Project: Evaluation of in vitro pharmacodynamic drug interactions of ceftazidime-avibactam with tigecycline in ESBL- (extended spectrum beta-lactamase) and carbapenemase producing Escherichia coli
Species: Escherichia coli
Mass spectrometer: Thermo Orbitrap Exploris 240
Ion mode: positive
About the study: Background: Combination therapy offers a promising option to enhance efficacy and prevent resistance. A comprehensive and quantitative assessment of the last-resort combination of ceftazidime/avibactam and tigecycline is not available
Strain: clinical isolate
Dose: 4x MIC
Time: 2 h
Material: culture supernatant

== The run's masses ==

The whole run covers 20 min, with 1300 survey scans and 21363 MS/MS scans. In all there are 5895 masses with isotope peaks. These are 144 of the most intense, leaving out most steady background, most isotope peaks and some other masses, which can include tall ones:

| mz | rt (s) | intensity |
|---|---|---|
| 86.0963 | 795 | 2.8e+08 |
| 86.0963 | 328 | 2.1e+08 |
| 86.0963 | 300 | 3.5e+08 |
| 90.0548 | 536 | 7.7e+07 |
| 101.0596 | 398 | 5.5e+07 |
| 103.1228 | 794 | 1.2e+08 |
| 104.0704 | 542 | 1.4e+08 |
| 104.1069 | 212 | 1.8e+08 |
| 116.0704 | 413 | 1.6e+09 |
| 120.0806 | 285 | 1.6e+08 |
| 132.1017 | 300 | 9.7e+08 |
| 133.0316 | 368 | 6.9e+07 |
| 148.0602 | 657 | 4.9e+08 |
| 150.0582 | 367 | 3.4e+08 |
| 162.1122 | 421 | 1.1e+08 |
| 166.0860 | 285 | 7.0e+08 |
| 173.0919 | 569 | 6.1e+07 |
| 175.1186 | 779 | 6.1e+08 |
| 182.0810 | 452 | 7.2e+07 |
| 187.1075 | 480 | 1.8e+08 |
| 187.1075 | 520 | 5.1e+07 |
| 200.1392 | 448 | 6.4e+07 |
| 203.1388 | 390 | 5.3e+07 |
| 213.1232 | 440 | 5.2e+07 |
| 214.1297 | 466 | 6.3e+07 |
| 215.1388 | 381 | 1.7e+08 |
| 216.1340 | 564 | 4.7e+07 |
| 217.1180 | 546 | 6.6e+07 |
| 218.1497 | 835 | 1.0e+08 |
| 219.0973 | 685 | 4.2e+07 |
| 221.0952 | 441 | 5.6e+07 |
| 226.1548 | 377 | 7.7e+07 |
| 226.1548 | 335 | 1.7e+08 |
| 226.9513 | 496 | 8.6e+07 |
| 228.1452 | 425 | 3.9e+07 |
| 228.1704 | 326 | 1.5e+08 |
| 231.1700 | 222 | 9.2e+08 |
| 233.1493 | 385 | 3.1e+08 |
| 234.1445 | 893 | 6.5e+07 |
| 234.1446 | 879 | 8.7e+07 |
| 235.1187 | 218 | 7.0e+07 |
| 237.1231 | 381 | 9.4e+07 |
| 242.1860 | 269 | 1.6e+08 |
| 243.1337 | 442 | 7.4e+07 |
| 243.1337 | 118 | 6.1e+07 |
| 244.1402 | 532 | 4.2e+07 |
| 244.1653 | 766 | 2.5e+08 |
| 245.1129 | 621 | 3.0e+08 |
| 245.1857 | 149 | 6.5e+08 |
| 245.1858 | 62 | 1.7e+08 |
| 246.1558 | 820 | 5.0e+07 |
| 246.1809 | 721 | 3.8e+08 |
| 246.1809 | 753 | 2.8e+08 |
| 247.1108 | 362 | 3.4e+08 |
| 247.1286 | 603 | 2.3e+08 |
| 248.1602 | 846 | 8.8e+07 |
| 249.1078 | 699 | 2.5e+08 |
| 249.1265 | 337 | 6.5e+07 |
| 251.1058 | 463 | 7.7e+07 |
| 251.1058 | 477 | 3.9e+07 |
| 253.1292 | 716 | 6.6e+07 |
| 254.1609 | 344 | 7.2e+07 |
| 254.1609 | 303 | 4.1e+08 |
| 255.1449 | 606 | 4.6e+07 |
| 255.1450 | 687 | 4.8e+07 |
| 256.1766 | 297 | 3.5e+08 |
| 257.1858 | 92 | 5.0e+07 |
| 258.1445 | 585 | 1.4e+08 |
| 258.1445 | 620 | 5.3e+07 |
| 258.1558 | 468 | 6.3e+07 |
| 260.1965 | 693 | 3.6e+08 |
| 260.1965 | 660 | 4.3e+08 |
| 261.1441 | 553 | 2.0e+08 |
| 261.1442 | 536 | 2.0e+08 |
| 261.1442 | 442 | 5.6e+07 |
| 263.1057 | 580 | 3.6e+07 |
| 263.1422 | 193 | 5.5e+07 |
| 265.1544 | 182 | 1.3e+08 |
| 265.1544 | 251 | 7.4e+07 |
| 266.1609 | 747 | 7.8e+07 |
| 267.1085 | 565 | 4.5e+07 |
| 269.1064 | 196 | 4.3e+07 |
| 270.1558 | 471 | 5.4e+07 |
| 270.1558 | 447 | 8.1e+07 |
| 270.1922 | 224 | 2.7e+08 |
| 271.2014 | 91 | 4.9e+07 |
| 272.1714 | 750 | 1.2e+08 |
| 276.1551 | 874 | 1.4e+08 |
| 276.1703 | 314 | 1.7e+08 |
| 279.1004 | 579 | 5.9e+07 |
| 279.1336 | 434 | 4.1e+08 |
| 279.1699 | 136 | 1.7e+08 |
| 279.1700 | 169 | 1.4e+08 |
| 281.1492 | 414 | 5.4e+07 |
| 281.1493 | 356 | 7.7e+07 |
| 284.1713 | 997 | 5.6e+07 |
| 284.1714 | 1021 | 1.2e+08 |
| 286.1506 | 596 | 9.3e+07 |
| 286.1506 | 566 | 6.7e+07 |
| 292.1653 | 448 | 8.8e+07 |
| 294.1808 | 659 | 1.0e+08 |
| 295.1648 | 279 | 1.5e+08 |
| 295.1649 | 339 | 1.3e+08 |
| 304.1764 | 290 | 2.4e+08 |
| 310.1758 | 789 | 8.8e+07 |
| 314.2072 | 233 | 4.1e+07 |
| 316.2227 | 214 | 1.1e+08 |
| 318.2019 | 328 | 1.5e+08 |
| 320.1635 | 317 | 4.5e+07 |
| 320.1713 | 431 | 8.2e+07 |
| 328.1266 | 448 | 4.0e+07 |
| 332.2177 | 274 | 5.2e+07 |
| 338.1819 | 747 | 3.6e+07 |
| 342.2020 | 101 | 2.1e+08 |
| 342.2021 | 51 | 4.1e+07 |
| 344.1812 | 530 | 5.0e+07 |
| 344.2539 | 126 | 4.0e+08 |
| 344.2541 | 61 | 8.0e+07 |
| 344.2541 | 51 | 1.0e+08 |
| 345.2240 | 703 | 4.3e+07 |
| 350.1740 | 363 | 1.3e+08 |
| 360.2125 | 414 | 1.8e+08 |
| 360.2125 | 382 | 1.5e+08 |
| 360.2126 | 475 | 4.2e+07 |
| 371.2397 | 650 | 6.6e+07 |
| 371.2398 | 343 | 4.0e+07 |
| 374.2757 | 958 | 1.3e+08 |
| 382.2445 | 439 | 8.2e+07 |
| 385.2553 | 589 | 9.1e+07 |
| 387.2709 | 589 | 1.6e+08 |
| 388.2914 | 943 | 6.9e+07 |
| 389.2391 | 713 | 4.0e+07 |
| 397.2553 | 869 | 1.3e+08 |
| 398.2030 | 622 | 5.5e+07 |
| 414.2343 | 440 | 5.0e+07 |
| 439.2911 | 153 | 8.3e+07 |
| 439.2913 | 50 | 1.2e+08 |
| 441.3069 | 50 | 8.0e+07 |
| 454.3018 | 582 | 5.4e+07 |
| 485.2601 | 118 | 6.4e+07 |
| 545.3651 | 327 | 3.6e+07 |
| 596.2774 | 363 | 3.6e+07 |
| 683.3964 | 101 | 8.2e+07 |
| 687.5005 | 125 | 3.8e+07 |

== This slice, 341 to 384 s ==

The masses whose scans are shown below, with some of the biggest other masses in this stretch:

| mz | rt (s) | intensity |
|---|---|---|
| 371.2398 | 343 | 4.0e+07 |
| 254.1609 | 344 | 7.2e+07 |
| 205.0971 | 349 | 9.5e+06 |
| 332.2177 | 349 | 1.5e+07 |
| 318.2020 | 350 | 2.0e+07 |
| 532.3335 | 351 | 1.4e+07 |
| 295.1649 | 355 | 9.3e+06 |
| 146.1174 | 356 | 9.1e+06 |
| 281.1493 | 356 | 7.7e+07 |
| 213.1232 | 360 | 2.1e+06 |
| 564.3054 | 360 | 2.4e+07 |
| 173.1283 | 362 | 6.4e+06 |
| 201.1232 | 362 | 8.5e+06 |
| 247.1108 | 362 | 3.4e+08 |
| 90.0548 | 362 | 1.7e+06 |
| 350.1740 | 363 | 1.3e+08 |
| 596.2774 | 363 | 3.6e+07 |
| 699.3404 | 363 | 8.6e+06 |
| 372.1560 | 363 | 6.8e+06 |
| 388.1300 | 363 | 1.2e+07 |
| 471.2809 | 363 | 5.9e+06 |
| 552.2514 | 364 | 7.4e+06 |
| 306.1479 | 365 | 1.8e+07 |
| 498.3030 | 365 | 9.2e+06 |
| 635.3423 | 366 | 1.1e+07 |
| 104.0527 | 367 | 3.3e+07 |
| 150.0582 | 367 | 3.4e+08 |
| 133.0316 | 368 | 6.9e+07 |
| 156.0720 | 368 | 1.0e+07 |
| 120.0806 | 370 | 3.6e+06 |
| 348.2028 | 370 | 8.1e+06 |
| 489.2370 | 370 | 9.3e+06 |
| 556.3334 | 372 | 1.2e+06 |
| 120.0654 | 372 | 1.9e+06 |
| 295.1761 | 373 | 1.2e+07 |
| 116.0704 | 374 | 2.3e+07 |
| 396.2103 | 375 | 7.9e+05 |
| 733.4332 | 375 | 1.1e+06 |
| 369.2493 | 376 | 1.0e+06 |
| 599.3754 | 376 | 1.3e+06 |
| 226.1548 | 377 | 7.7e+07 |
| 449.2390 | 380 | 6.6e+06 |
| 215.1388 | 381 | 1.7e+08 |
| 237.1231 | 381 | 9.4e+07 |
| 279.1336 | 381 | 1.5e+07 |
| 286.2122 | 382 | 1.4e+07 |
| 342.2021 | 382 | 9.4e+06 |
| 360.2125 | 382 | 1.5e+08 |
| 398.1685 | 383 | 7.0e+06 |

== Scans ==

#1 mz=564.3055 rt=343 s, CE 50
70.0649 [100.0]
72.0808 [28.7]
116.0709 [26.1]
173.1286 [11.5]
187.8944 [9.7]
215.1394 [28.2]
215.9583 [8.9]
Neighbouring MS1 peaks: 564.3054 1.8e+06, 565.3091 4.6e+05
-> Fragments with one fitting formula: 173.1286 C8H17N2O2+, 116.0709 C5H10NO2+, 72.0808 C4H10N+, 70.0649 C4H8N+. Ranked ion formulas (unconfirmed): C32H42N3O6+, score 0.10.

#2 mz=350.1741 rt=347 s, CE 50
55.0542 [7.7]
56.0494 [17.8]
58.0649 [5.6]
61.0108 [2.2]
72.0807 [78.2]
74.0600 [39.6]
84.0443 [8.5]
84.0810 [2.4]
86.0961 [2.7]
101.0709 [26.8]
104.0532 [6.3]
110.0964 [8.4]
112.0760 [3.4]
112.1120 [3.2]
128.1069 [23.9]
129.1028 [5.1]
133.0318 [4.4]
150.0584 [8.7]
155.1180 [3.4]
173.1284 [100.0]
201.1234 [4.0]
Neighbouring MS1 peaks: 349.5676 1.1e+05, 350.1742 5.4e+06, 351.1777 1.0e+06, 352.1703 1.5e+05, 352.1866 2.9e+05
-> [M+H]+ of C14H27N3O5S; a weak lead is Thr-Val-Met, CSCCC(NC(=O)C(NC(=O)C(N)C(C)O)C(C)C)C(=O)O or something close to it. Likely class: Carboxylic acids and derivatives.
Peak formulas, by exact mass: 55.0542 = C4H7+ | 56.0494 = C3H6N+ | 58.0649 = C3H8N+ | 72.0807 = C4H10N+ | 74.0600 = C3H8NO+ | 84.0443 = C4H6NO+ | 101.0709 = C4H9N2O+ | 104.0532 = C4H10NS+ | 110.0964 = C7H12N+ | 128.1069 = C7H14NO+ | 129.1028 = C6H13N2O+ | 133.0318 = C5H9O2S+ | 150.0584 = C5H12NO2S+ | 173.1284 = C8H17N2O2+ | 201.1234 = C9H17N2O3+

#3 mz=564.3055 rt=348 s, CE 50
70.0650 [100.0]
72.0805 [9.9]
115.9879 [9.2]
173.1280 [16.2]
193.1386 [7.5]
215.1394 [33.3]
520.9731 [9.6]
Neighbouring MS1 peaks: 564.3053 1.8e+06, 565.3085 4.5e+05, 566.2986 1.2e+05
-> Fragments with one fitting formula: 173.1280 C8H17N2O2+, 72.0805 C4H10N+, 70.0650 C4H8N+.

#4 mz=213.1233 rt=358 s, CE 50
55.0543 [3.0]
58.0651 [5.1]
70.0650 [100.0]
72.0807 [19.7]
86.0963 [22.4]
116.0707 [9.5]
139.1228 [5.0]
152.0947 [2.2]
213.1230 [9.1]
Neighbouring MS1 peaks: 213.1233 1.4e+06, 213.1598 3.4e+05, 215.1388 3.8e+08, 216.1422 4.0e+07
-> Composition C10H17N2O3+; not identified further. Likely class: Carboxylic acids and derivatives.
Peak formulas, by exact mass: 58.0651 = C3H8N+ | 70.0650 = C4H8N+ | 72.0807 = C4H10N+ | 86.0963 = C5H12N+ | 116.0707 = C5H10NO2+ (C5H7NO lost) | 139.1228 = C8H15N2+ (C2H2O3 lost) | 213.1230 = precursor

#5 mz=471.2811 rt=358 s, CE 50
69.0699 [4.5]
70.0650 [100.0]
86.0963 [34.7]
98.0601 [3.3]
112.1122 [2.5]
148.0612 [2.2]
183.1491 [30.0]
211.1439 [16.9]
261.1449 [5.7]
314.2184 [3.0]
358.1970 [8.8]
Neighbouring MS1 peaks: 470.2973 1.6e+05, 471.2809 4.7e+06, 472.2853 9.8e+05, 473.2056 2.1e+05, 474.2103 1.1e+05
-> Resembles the [M+H]+ spectrum of diprotin A (CCC(C)C(N)C(=O)N1CCCC1C(=O)NC(C(=O)O)C(C)CC, m/z 342.2387); the precursor differs by +C5H7NO3. So [M+H]+ of C22H38N4O7. The formula is firmer than the structure.
Peak formulas, by exact mass: 69.0699 = C5H9+ | 70.0650 = C4H8N+ | 86.0963 = C5H12N+ | 98.0601 = C5H8NO+ | 183.1491 = C10H19N2O+ | 211.1439 = C11H19N2O2+ | 261.1449 = C11H21N2O5+ | 358.1970 = C16H28N3O6+

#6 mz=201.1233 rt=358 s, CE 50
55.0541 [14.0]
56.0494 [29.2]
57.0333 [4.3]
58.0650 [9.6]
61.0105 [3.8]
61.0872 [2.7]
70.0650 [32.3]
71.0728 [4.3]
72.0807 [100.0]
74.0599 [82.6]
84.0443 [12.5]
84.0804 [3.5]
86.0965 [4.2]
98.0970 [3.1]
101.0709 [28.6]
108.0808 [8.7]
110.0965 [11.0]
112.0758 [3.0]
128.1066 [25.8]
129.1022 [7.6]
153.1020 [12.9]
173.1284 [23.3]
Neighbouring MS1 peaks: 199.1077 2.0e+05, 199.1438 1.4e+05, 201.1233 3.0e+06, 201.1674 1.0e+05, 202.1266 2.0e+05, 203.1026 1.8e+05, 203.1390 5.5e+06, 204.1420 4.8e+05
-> Composition C9H17N2O3+; not identified further.
Peak formulas, by exact mass: 55.0541 = C4H7+ | 56.0494 = C3H6N+ | 57.0333 = C3H5O+ | 58.0650 = C3H8N+ | 70.0650 = C4H8N+ | 72.0807 = C4H10N+ | 74.0599 = C3H8NO+ | 84.0443 = C4H6NO+ | 86.0965 = C5H12N+ | 101.0709 = C4H9N2O+ | 108.0808 = C7H10N+ (C2H7NO3 lost) | 110.0965 = C7H12N+ (C2H5NO3 lost) | 128.1066 = C7H14NO+ (C2H3NO2 lost) | 129.1022 = C6H13N2O+ (C3H4O2 lost) | 153.1020 = C8H13N2O+ (CH4O2 lost) | 173.1284 = C8H17N2O2+ (CO lost)
Structure candidates for C9H16N2O3 [M+H]+, most likely first: 3-[(1R)-1-hydroxyethyl]-6-propan-2-ylpiperazine-2,5-dione, CC(C)C1NC(=O)C(C(C)O)NC1=O: 0.15 | something else: 0.85

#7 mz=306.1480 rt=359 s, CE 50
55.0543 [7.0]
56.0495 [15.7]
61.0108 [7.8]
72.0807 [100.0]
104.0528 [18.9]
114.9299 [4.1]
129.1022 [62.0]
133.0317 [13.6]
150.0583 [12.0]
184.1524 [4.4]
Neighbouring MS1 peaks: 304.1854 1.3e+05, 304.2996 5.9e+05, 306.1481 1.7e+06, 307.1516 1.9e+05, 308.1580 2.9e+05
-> C12H24N3O4S+; most likely C12H23N3O4S as [M+H]+. No structure assigned. Likely class: Carboxylic acids and derivatives.
Peak formulas, by exact mass: 55.0543 = C4H7+ | 56.0495 = C3H6N+ | 61.0108 = C2H5S+ | 72.0807 = C4H10N+ | 104.0528 = C4H10NS+ | 129.1022 = C6H13N2O+ | 133.0317 = C5H9O2S+ | 150.0583 = C5H12NO2S+
Structure candidates for C12H23N3O4S [M+H]+, most likely first: Val-Gly-Met, CSCCC(NC(=O)CNC(=O)C(N)C(C)C)C(=O)O: 0.23 | Gly-Val-Met, CSCCC(NC(=O)C(NC(=O)CN)C(C)C)C(=O)O: 0.10 | something else: 0.67

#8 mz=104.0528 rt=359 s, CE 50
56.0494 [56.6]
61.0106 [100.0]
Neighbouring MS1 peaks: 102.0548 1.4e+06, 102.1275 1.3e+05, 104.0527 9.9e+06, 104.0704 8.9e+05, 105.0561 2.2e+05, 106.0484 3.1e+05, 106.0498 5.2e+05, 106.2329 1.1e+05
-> Comes out with scan 7, which has this ion among its fragments, so it may be a piece formed before the scan. From this scan alone: Composition C4H10NS+; not identified further. May be an in-source fragment.
Peak formulas, by exact mass: 56.0494 = C3H6N+ (CH4S lost) | 61.0106 = C2H5S+ (C2H5N lost)

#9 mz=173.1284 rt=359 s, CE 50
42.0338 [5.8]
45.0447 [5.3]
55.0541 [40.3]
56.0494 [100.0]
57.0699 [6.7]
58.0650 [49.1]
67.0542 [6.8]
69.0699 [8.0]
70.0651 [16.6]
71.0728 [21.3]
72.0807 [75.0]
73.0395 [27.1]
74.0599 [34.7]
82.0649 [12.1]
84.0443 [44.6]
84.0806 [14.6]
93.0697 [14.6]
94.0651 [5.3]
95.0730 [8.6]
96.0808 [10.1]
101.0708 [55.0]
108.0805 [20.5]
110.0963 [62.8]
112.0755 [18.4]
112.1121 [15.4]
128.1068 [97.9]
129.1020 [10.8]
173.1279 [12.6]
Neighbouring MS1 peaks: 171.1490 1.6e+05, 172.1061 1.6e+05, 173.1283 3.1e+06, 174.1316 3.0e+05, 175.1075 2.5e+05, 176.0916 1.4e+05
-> Composition C8H17N2O2+; not identified further.
Peak formulas, by exact mass: 42.0338 = C2H4N+ | 55.0541 = C4H7+ | 56.0494 = C3H6N+ | 57.0699 = C4H9+ | 58.0650 = C3H8N+ | 67.0542 = C5H7+ | 69.0699 = C5H9+ | 70.0651 = C4H8N+ | 72.0807 = C4H10N+ | 73.0395 = C2H5N2O+ | 74.0599 = C3H8NO+ (C5H9NO lost) | 82.0649 = C5H8N+ (C3H9NO2 lost) | 84.0443 = C4H6NO+ (C4H11NO lost) | 84.0806 = C5H10N+ (C3H7NO2 lost) | 93.0697 = C7H9+ | 94.0651 = C6H8N+ | 96.0808 = C6H10N+ (C2H7NO2 lost) | 101.0708 = C4H9N2O+ (C4H8O lost) | 108.0805 = C7H10N+ | 110.0963 = C7H12N+ (CH5NO2 lost) | 112.0755 = C6H10NO+ (C2H7NO lost) | 112.1121 = C7H14N+ (CH3NO2 lost) | 128.1068 = C7H14NO+ (CH3NO lost) | 129.1020 = C6H13N2O+ (C2H4O lost) | 173.1279 = precursor

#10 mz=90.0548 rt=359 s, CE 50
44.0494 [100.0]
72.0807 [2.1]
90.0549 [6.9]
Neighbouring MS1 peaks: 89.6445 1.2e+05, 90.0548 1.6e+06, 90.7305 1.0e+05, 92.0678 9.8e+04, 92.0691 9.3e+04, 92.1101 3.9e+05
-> Composition C3H8NO2+; not identified further. Likely class: Carboxylic acids and derivatives. May be an in-source fragment.
Peak formulas, by exact mass: 44.0494 = C2H6N+ (CH2O2 lost) | 90.0549 = precursor

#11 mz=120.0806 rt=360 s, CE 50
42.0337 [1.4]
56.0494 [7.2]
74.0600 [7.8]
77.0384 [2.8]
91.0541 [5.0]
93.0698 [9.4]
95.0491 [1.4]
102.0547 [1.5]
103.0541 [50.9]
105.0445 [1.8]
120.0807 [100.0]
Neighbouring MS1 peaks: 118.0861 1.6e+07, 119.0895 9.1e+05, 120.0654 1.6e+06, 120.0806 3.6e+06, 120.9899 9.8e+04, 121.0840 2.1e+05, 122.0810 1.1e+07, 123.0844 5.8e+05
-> Composition C8H10N+; not identified further. May be an in-source fragment.
Peak formulas, by exact mass: 56.0494 = C3H6N+ (C5H4 lost) | 77.0384 = C6H5+ (C2H5N lost) | 91.0541 = C7H7+ (CH3N lost) | 93.0698 = C7H9+ (HCN lost) | 103.0541 = C8H7+ (NH3 lost) | 120.0807 = precursor

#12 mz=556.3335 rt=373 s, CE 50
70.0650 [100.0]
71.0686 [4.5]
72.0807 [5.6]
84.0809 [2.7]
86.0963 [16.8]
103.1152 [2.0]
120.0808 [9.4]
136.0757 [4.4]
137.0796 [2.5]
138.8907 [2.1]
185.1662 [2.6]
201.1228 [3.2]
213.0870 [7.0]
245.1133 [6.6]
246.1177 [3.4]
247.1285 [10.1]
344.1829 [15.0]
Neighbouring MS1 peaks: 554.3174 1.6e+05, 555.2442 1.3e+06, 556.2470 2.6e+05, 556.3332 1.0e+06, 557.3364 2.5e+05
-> C26H46N5O8+; most likely C26H45N5O8 as [M+H]+. No structure assigned.
Peak formulas, by exact mass: 70.0650 = C4H8N+ | 72.0807 = C4H10N+ | 86.0963 = C5H12N+ | 120.0808 = C8H10N+ | 136.0757 = C8H10NO+ | 213.0870 = C9H13N2O4+ | 245.1133 = C10H17N2O5+ | 247.1285 = C10H19N2O5+ | 344.1829 = C17H28O7+•

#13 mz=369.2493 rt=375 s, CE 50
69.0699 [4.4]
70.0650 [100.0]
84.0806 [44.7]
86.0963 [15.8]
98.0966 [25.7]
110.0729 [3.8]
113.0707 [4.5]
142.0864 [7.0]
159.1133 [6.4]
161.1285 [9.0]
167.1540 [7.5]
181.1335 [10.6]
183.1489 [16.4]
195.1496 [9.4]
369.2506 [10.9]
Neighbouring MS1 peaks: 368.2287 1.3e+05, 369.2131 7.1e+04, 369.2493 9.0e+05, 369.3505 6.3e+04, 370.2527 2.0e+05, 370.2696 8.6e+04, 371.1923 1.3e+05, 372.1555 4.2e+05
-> Best ion formula, uncertain: C18H33N4O4+.
Peak formulas, by exact mass: 69.0699 = C5H9+ | 70.0650 = C4H8N+ | 84.0806 = C5H10N+ | 86.0963 = C5H12N+ | 98.0966 = C6H12N+ | 113.0707 = C5H9N2O+ | 142.0864 = C7H12NO2+ | 159.1133 = C7H15N2O2+ | 161.1285 = C7H17N2O2+ | 167.1540 = C10H19N2+ | 181.1335 = C10H17N2O+ | 183.1489 = C10H19N2O+ | 195.1496 = C11H19N2O+ | 369.2506 = precursor

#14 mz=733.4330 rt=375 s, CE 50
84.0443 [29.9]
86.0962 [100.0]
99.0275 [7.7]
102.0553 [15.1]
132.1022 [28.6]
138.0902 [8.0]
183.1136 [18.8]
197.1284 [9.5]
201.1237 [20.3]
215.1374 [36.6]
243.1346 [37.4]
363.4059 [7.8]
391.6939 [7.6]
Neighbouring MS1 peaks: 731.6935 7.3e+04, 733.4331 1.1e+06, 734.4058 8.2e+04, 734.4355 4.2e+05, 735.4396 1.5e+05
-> Fragments with one fitting formula: 132.1022 C6H14NO2+, 102.0553 C4H8NO2+, 86.0962 C5H12N+, 84.0443 C4H6NO+.

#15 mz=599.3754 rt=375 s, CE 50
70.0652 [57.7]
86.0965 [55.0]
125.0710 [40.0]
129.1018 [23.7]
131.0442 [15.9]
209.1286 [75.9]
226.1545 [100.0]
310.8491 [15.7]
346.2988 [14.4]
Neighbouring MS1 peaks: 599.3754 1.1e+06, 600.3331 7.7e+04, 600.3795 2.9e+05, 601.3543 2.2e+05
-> Fragments with one fitting formula: 129.1018 C6H13N2O+, 125.0710 C6H9N2O+, 86.0965 C5H12N+, 70.0652 C4H8N+. Ranked ion formulas (unconfirmed): C28H51N6O8+, score 0.44.

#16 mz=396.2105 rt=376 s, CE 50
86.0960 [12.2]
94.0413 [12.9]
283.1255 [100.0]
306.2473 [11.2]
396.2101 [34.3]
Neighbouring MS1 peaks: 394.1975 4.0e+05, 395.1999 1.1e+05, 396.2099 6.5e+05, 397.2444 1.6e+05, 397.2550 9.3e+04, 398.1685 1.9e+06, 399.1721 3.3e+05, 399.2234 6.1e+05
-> C17H31N3NaO6+; most likely C17H31N3O6 as [M+Na]+. No structure assigned. This scan alone may not settle the call.
Peak formulas, by exact mass: 86.0960 = C5H12N+ | 94.0413 = C6H6O+• | 283.1255 = C11H20N2NaO5+ | 396.2101 = precursor

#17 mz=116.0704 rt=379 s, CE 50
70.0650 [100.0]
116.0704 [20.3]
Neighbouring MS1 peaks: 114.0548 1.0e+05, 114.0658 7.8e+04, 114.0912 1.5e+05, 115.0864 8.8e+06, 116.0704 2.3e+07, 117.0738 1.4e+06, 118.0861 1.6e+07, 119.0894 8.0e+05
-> Composition C5H10NO2+; not identified further. Likely class: Carboxylic acids and derivatives. May be an in-source fragment.
Peak formulas, by exact mass: 70.0650 = C4H8N+ (CH2O2 lost) | 116.0704 = precursor

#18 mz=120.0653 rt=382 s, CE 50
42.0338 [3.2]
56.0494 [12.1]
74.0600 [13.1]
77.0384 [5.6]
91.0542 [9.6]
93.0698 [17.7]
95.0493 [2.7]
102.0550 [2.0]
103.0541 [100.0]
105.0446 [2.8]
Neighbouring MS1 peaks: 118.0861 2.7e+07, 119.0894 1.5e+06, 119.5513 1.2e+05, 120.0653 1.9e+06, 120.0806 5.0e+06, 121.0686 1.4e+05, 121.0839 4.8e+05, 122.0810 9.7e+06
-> Composition C4H10NO3+; not identified further. The spectrum may be mixed.

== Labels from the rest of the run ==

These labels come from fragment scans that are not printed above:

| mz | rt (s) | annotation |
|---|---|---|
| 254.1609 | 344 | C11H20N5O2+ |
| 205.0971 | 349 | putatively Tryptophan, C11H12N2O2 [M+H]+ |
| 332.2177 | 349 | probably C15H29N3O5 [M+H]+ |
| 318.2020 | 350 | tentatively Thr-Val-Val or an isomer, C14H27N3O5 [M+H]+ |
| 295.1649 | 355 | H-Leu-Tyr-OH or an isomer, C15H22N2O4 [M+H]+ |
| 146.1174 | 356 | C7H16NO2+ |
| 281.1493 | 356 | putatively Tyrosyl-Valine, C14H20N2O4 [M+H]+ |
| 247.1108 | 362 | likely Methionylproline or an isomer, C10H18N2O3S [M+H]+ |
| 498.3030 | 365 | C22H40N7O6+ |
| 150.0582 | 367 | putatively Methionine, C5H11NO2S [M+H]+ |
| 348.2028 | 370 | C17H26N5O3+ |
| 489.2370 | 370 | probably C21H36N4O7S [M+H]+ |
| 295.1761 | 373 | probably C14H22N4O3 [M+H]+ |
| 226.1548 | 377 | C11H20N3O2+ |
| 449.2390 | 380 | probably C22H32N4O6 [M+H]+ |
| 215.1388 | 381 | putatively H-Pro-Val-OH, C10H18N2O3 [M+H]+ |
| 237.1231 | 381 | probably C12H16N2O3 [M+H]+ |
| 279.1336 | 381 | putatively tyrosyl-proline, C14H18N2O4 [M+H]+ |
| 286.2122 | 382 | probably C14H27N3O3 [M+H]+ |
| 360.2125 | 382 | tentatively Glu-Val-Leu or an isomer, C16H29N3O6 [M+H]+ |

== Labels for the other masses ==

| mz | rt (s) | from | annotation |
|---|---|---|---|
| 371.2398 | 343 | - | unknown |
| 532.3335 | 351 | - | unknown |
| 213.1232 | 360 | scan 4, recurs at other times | C10H17N2O3+ (perhaps background, or a peak's tail) |
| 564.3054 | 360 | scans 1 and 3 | unknown |
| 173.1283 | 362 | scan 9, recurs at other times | C8H17N2O2+ (perhaps background, or a peak's tail) |
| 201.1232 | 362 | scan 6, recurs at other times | C9H17N2O3+ (perhaps background, or a peak's tail) |
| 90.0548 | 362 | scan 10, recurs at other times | C3H8NO2+ (perhaps background, or a peak's tail) |
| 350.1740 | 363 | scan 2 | tentatively Thr-Val-Met or an isomer, C14H27N3O5S [M+H]+ |
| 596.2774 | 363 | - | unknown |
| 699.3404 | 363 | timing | probably [2M+H]+ of the molecule that gives 350.1740 (tentatively Thr-Val-Met or an isomer) |
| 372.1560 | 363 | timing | probably [M+Na]+ of the molecule that gives 350.1740 (tentatively Thr-Val-Met or an isomer) |
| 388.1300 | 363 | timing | probably [M+K]+ of the molecule that gives 350.1740 (tentatively Thr-Val-Met or an isomer) |
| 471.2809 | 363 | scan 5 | probably C22H38N4O7 [M+H]+ |
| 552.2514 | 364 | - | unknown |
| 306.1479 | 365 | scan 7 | probably C12H23N3O4S [M+H]+ |
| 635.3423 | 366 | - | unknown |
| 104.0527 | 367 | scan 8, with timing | C4H10NS+, probably an in-source fragment of the molecule that gives 306.1479 (C12H23N3O4S) |
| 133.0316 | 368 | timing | probably [M+H-NH3]+ of the molecule that gives 150.0582 (putatively Methionine) |
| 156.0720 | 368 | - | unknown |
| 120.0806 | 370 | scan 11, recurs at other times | C8H10N+ (perhaps background, or a peak's tail) |
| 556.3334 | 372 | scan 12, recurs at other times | probably C26H45N5O8 [M+H]+ (perhaps background, or a peak's tail) |
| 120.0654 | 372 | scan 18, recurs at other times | probably C4H10NO3+ (the spectrum may be mixed) (perhaps background, or a peak's tail) |
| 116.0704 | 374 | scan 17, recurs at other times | C5H10NO2+ (perhaps background, or a peak's tail) |
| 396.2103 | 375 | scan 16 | probably C17H31N3O6 [M+Na]+ |
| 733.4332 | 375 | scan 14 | unknown |
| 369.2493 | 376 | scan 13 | tentatively C18H33N4O4+ |
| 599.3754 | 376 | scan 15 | unknown |
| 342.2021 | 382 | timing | probably [M+H-H2O]+ of the molecule that gives 360.2125 (tentatively Glu-Val-Leu or an isomer) |
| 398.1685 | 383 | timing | probably [M+K]+ of the molecule that gives 360.2125 (tentatively Glu-Val-Leu or an isomer) |

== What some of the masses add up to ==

- At 363 s, 4 masses probably come from one molecule, tentatively Thr-Val-Met or an isomer (C14H27N3O5S): 350.1740 [M+H]+, 372.1560 [M+Na]+, 388.1300 [M+K]+ and 699.3404 [2M+H]+.
- At 365 s, 2 masses probably come from one molecule, C12H23N3O4S: 306.1479 [M+H]+ and 104.0527 fragment.
- At 367 s, 2 masses probably come from one molecule, putatively Methionine (C5H11NO2S): 150.0582 [M+H]+ and 133.0316 [M+H-NH3]+.
- At 382 s, 3 masses probably come from one molecule, tentatively Glu-Val-Leu or an isomer (C16H29N3O6): 360.2125 [M+H]+, 398.1685 [M+K]+ and 342.2021 [M+H-H2O]+.